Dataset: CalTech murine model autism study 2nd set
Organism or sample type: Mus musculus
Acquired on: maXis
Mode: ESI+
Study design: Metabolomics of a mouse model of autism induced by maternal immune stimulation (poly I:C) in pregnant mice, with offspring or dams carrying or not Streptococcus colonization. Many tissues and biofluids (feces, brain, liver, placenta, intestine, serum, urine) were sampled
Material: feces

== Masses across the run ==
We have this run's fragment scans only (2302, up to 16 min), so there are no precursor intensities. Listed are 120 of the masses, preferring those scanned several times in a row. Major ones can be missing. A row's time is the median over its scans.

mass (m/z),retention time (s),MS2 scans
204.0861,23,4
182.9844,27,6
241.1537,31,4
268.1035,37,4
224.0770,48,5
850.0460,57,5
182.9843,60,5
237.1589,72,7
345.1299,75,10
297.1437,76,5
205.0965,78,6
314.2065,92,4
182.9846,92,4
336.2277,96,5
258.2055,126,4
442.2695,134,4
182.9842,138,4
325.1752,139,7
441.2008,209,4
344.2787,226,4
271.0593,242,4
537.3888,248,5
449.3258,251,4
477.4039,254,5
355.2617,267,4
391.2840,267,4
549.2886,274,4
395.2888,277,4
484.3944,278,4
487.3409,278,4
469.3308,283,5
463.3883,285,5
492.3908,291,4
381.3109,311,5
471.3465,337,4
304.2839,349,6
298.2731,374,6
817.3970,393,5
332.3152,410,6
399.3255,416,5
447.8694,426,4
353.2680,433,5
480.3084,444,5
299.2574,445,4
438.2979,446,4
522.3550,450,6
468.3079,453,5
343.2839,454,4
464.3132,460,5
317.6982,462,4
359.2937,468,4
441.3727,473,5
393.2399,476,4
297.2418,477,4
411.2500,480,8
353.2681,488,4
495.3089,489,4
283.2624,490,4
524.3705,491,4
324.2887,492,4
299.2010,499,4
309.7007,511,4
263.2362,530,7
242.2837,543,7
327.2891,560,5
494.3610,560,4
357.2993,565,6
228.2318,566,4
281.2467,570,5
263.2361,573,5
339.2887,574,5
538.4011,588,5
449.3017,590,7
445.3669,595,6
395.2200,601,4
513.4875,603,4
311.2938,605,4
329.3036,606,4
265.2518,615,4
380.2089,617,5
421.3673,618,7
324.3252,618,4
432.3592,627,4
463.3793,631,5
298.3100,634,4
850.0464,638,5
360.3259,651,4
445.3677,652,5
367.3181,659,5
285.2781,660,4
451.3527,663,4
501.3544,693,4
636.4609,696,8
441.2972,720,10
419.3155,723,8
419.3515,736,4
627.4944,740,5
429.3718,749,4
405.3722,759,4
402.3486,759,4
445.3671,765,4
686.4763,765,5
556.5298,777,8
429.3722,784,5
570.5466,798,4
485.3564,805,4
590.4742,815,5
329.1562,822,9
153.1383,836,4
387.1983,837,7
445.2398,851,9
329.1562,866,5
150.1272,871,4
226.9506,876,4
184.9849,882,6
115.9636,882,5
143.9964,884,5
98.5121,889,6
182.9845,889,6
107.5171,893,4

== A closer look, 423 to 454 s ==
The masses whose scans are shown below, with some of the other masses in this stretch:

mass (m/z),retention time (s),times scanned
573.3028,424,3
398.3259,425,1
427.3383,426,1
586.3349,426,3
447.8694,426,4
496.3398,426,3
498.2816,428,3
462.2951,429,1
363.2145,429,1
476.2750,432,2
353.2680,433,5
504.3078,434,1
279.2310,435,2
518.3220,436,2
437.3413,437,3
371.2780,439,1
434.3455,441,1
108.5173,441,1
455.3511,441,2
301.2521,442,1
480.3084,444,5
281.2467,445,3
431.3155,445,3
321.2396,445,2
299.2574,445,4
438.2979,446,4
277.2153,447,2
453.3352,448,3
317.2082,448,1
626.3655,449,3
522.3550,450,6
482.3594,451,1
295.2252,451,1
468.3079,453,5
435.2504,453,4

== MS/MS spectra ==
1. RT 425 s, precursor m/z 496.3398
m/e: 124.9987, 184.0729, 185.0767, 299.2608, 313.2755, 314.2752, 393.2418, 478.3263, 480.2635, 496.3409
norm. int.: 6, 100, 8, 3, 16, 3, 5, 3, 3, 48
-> Lipid: LPC 16:0 (C24H50NO7P, [M+H]+).
Fragment ions: 124.9987 C2H6O4P+; 184.0729 C5H15NO4P+; 313.2755 C22H35N+•; 496.3409 precursor

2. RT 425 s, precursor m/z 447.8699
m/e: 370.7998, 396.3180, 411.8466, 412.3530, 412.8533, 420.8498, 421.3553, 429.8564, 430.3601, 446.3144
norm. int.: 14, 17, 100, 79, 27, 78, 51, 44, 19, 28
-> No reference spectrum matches. No formula scored well. Neutral losses: H2O to 429.8564, 2 H2O to 411.8466.

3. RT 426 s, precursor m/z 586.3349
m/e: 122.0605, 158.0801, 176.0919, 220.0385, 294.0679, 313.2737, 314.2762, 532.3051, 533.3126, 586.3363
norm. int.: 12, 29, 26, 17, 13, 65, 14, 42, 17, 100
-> C26H53NO11P+; most likely C26H52NO11P as [M+H]+. No structure assigned. Class: Glycerophospholipids.
Fragment ions: 122.0605 C7H8NO+; 158.0801 C7H12NO3+; 176.0919 C7H14NO4+; 313.2737 C19H37O3+; 532.3051 C26H47NO8P+ (loss of 3 H2O); 533.3126 C26H48NO8P+•; 586.3363 precursor

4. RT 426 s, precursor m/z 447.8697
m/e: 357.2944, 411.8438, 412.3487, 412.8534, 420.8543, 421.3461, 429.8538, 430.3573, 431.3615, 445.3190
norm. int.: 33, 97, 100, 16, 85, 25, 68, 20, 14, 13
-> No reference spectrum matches. No formula scored well. Neutral losses: HCN to 420.8543.

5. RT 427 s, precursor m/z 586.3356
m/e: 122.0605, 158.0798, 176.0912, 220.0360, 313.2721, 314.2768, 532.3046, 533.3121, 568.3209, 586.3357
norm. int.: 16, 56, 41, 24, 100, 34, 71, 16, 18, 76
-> C26H53NO11P+; most likely C26H52NO11P as [M+H]+. No structure assigned. Class: Glycerophospholipids.
Fragment ions: 122.0605 C7H8NO+; 158.0798 C7H12NO3+; 176.0912 C7H14NO4+; 220.0360 C7H11NO5P+; 313.2721 C19H37O3+; 532.3046 C26H47NO8P+ (loss of 3 H2O); 533.3121 C26H48NO8P+•; 568.3209 C26H51NO10P+ (loss of H2O); 586.3357 precursor

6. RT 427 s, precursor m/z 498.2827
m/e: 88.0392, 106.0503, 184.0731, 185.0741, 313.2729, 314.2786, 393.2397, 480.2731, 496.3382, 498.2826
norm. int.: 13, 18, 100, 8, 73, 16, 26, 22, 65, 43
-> Lipid LPS 16:0 (C22H44NO9P, [M+H]+); chains and positions are not fixed.
Fragment ions: 88.0392 C3H6NO2+; 106.0503 C3H8NO3+; 184.0731 C5H15NO4P+; 313.2729 C19H37O3+; 393.2397 C19H38O6P+; 480.2731 C22H43NO8P+ (loss of H2O); 498.2826 precursor

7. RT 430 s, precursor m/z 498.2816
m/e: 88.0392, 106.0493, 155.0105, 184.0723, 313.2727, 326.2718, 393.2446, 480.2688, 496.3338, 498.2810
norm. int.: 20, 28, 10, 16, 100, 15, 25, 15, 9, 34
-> Tentatively the lipid LPS 16:0 (C22H44NO9P, [M+H]+).
Fragment ions: 88.0392 C3H6NO2+; 106.0493 C3H8NO3+; 155.0105 C3H8O5P+; 184.0723 C5H15NO4P+; 313.2727 C19H37O3+; 480.2688 C22H43NO8P+ (loss of H2O); 498.2810 precursor

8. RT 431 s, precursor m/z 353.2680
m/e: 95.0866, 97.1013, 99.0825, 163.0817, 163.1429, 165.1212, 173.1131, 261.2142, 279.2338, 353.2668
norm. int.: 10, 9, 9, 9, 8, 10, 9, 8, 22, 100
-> Best ion formula, uncertain: C21H37O4+. This scan alone may not settle the call.

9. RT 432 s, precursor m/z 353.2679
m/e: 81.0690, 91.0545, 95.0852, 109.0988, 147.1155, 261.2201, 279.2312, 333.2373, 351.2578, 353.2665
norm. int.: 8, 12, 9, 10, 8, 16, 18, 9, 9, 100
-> Best ion formula, uncertain: C21H37O4+.

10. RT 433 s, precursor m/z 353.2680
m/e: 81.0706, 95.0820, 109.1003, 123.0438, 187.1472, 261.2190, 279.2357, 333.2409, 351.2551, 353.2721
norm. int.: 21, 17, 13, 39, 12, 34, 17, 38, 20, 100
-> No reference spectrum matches. No formula scored well. Low-mass fragments fit 109.1003 C8H13+, 81.0706 C6H9+.

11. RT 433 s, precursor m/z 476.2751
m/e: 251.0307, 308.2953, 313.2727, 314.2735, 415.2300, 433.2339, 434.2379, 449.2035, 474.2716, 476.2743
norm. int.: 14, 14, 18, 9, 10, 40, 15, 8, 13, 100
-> Probably LPE 16:0, C21H44NO7P, as [M+Na]+.
Fragment ions: 308.2953 C20H38NO+; 313.2727 C19H37O3+; 433.2339 C19H39NaO7P+ (loss of C2H5N); 476.2743 precursor

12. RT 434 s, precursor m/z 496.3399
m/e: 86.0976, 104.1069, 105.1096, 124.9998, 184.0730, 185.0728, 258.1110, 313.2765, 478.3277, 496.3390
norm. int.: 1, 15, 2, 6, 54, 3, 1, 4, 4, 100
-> lysophosphatidylcholine; LPC 16:0; C24H50NO7P; [M+H]+.
Fragment ions: 104.1069 C5H14NO+; 124.9998 C2H6O4P+; 184.0730 C5H15NO4P+; 478.3277 C24H49NO6P+ (loss of H2O); 496.3390 precursor

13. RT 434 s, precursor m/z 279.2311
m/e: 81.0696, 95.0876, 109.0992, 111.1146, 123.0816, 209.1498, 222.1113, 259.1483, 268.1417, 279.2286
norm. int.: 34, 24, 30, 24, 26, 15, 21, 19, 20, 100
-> The ion is C18H31O2+. This scan alone may not settle the call. Some main peaks are unassigned, so the spectrum may be mixed.

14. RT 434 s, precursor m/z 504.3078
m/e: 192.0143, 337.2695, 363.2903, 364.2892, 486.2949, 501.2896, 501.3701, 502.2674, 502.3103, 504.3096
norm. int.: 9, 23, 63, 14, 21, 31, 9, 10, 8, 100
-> Level 3: LPE 20:3 | C25H46NO7P | [M+H]+. The chain is known only by its carbons and double bonds.
Fragment ions: 363.2903 C23H39O3+; 486.2949 C25H45NO6P+ (loss of H2O); 504.3096 precursor

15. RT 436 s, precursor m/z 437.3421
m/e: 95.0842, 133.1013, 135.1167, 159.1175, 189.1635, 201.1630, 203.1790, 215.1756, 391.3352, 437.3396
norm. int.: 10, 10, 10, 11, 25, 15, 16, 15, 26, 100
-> The ion is C30H45O2+.
Fragment ions: 95.0842 C7H11+; 133.1013 C10H13+; 135.1167 C10H15+; 189.1635 C14H21+; 201.1630 C15H21+; 203.1790 C15H23+; 391.3352 C29H43+ (loss of CH2O2); 437.3396 precursor

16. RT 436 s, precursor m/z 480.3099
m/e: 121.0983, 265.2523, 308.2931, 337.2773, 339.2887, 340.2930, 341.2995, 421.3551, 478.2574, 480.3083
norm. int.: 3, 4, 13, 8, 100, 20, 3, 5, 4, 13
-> Fragments are those of a lysophosphatidylethanolamine. Mass fits LPE 18:1, C23H46NO7P, as [M+H]+. The chain is known only by its carbons and double bonds.
Fragment ions: 308.2931 C20H38NO+; 339.2887 C21H39O3+; 480.3083 precursor

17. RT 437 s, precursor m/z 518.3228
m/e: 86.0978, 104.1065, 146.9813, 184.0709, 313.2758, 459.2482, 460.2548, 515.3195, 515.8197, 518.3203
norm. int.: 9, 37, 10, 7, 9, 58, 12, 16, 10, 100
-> Level 3: C24H50NO7P | [M+Na]+ | LPC 16:0 or isomer. The spectrum gives chain length, not branching or attachment site. Class: lysophosphatidylcholine.
Fragment ions: 104.1065 C5H14NO+; 146.9813 C2H5NaO4P+; 313.2758 C22H35N+•; 459.2482 C21H41NaO7P+ (loss of C3H9N); 518.3203 precursor

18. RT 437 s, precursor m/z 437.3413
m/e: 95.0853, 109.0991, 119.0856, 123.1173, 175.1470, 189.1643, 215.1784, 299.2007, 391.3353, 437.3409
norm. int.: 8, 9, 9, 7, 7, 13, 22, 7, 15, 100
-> The ion is C30H45O2+. Class: Prenol lipids.
Fragment ions: 95.0853 C7H11+; 119.0856 C9H11+; 123.1173 C9H15+; 175.1470 C13H19+; 189.1643 C14H21+; 215.1784 C16H23+; 299.2007 C20H27O2+; 391.3353 C29H43+ (loss of CH2O2); 437.3409 precursor

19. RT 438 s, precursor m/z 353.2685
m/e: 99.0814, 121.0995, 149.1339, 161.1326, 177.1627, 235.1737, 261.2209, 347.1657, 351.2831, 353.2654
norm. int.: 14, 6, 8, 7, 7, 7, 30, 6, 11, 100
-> C21H37O4+; most likely C21H36O4 as [M+H]+. No structure assigned.

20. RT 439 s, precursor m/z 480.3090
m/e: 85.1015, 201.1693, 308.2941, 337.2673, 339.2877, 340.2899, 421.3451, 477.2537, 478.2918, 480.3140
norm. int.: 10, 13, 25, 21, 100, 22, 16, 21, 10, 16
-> [M+H]+ of LPE 18:1, C23H46NO7P (rule-based lipid annotation).
Fragment ions: 85.1015 C6H13+; 308.2941 C20H38NO+; 339.2877 C21H39O3+

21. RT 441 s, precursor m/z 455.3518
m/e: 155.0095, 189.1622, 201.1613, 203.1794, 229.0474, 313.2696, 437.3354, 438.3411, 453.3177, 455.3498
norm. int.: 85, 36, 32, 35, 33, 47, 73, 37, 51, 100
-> Best ion formula, uncertain: C30H47O3+. This scan alone may not settle the call.

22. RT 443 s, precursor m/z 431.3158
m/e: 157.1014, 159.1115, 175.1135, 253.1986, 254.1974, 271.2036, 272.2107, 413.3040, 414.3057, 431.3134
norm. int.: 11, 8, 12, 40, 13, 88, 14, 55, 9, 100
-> C27H43O4+; most likely C27H42O4 as [M+H]+. No structure assigned. Class: Steroids and steroid derivatives.
Fragment ions: 157.1014 C12H13+; 271.2036 C19H27O+; 272.2107 C19H28O+•; 413.3040 C27H41O3+ (loss of H2O); 431.3134 precursor

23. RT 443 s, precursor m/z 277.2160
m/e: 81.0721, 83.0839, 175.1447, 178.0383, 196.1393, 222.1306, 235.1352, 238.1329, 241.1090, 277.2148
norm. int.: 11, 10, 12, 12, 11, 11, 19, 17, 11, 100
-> The ion is C18H29O2+. This scan alone may not settle the call.

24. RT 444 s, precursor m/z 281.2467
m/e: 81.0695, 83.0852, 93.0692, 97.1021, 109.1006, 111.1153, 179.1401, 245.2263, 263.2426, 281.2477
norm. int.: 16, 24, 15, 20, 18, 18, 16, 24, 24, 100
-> The ion is C18H33O2+.

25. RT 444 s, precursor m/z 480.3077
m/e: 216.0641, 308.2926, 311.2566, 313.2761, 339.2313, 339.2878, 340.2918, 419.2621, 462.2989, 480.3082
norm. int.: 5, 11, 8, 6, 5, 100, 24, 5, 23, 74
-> [M+H]+ of LPE 18:1, C23H46NO7P (rule-based lipid annotation).
Fragment ions: 308.2926 C20H38NO+; 311.2566 C19H35O3+; 339.2878 C21H39O3+; 462.2989 C23H45NO6P+ (loss of H2O); 480.3082 precursor

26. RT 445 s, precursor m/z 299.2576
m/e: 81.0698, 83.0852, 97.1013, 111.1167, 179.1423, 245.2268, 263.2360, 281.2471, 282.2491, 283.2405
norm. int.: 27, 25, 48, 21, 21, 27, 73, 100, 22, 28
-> The ion is C18H35O3+.
Fragment ions: 81.0698 C6H9+; 83.0852 C6H11+; 97.1013 C7H13+; 111.1167 C8H15+; 245.2268 C18H29+ (loss of 3 H2O); 263.2360 C18H31O+ (loss of 2 H2O); 281.2471 C18H33O2+ (loss of H2O)

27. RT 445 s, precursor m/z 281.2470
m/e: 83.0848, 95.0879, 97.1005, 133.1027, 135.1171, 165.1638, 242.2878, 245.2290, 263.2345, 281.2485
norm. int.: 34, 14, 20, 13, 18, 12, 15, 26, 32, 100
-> The ion is C18H33O2+.

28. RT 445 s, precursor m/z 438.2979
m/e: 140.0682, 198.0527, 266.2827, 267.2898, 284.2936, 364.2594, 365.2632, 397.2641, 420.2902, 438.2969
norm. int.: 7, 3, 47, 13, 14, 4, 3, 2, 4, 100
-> Probably LPE O-16:1, C21H44NO6P, as [M+H]+.
Fragment ions: 266.2827 C18H36N+; 284.2936 C18H38NO+; 364.2594 C18H39NO4P+ (loss of C3H6O2); 438.2969 precursor

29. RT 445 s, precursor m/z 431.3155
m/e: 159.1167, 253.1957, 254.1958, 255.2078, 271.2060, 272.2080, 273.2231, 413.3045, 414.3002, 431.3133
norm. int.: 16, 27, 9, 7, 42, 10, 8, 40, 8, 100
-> The ion is C27H43O4+.
Fragment ions: 159.1167 C12H15+; 253.1957 C19H25+; 255.2078 C19H27+; 271.2060 C19H27O+; 413.3045 C27H41O3+ (loss of H2O); 431.3133 precursor

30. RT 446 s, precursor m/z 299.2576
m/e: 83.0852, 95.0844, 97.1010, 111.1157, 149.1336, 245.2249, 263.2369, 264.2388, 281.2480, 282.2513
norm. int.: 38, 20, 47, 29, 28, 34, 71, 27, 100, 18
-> The ion is C18H35O3+.
Fragment ions: 83.0852 C6H11+; 95.0844 C7H11+; 97.1010 C7H13+; 111.1157 C8H15+; 245.2249 C18H29+ (loss of 3 H2O); 263.2369 C18H31O+ (loss of 2 H2O); 281.2480 C18H33O2+ (loss of H2O)

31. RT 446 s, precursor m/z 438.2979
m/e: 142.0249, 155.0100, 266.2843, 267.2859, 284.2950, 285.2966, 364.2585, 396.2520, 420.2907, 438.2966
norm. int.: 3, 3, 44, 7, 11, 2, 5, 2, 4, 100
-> [M+H]+ of C21H44NO6P. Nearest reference: LPE O-16:1; the fit is partial. Double-bond position and branching are not determined. Belongs to ether lysophosphatidylethanolamine.
Fragment ions: 142.0249 C2H9NO4P+; 155.0100 C3H8O5P+; 266.2843 C18H36N+; 284.2950 C18H38NO+; 364.2585 C18H39NO4P+ (loss of C3H6O2); 438.2966 precursor

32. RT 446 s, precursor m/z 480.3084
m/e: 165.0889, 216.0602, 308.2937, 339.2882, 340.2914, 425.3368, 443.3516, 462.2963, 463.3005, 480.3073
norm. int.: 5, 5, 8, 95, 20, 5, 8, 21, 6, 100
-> Level 3: LPE 18:1 | C23H46NO7P | [M+H]+. The chain is known only by its carbons and double bonds.
Fragment ions: 308.2937 C20H38NO+; 339.2882 C21H39O3+; 462.2963 C23H45NO6P+ (loss of H2O); 480.3073 precursor

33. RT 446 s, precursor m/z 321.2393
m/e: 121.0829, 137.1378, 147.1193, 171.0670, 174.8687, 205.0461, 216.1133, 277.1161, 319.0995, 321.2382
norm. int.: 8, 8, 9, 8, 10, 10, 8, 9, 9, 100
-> The ion is C18H34NaO3+. This ion alone may not settle the call.

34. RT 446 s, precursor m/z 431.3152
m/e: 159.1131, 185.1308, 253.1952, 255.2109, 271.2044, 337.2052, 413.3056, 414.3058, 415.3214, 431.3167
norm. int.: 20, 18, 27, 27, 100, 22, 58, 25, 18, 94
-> The ion is C27H43O4+.
Fragment ions: 185.1308 C14H17+; 253.1952 C19H25+; 255.2109 C19H27+; 271.2044 C19H27O+; 413.3056 C27H41O3+ (loss of H2O); 431.3167 precursor

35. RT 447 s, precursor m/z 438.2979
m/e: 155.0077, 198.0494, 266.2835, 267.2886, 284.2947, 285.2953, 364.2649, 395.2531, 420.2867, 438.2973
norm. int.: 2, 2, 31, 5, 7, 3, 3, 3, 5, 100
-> Lipid LPE O-16:1 (C21H44NO6P, [M+H]+); chains and positions are not fixed.
Fragment ions: 266.2835 C18H36N+; 284.2947 C18H38NO+; 395.2531 C19H40O6P+ (loss of C2H5N); 420.2867 C21H43NO5P+ (loss of H2O); 438.2973 precursor

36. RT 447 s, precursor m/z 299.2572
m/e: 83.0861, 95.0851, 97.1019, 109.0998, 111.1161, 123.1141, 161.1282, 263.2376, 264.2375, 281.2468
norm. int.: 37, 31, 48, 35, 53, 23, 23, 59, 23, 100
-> The ion is C18H35O3+.
Fragment ions: 83.0861 C6H11+; 95.0851 C7H11+; 97.1019 C7H13+; 109.0998 C8H13+; 111.1161 C8H15+; 263.2376 C18H31O+ (loss of 2 H2O); 281.2468 C18H33O2+ (loss of H2O)

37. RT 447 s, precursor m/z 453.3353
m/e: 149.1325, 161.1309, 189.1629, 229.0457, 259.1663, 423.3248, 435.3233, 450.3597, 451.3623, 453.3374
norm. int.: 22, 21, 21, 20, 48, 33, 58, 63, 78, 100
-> Best ion formula, uncertain: C30H45O3+. This scan alone may not settle the call.

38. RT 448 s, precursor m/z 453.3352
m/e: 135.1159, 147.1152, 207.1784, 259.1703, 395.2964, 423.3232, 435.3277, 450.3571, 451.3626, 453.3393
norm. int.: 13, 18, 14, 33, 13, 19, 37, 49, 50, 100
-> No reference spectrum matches. No formula scored well. Neutral losses: CH2O to 423.3232. Low-mass fragments fit 135.1159 C10H15+.

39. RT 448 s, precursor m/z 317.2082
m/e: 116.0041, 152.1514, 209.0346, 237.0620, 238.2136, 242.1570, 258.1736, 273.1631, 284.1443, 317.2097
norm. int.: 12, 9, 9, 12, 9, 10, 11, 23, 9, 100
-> The ion is C18H30NaO3+. This ion alone may not settle the call.

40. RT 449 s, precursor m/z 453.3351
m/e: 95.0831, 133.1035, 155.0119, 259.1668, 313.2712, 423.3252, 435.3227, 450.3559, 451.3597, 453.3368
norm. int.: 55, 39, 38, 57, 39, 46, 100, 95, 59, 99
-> Best ion formula, uncertain: C30H45O3+.

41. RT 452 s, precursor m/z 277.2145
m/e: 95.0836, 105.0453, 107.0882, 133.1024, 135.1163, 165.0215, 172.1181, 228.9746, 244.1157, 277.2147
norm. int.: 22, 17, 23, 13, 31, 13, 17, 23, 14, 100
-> Best ion formula, uncertain: C18H29O2+. This scan alone may not settle the call. Some main peaks are unassigned, so the spectrum may be mixed.

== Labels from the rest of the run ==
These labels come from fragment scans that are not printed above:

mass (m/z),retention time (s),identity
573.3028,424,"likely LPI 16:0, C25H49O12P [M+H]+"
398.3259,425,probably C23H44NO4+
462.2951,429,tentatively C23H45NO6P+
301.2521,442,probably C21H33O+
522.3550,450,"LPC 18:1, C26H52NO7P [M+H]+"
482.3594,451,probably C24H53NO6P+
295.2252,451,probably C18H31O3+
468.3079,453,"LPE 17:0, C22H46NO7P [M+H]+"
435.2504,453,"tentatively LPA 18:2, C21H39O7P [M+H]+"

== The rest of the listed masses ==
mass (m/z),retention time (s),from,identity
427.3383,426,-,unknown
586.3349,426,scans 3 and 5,probably C26H52NO11P [M+H]+
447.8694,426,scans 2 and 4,unknown
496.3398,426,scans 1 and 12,"LPC 16:0, C24H50NO7P [M+H]+"
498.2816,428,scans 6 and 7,"LPS 16:0, C22H44NO9P [M+H]+"
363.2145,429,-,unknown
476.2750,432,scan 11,"likely LPE 16:0, C21H44NO7P [M+Na]+"
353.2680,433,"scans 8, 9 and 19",probably C21H36O4 [M+H]+
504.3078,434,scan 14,"LPE 20:3, C25H46NO7P [M+H]+"
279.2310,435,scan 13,probably C18H31O2+ (the spectrum may be mixed)
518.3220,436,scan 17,"tentatively LPC 16:0 or an isomer, C24H50NO7P [M+Na]+"
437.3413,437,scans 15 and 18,C30H45O2+
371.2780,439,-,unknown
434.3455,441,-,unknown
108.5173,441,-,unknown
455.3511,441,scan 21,tentatively C30H47O3+
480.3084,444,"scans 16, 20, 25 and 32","LPE 18:1, C23H46NO7P [M+H]+"
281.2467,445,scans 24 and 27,probably C18H33O2+
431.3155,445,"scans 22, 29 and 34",probably C27H42O4 [M+H]+
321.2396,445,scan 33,probably C18H34NaO3+
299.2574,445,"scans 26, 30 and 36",C18H35O3+
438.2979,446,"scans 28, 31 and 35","likely LPE O-16:1, C21H44NO6P [M+H]+"
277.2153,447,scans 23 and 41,probably C18H29O2+
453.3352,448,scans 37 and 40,tentatively C30H45O3+
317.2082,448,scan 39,probably C18H30NaO3+
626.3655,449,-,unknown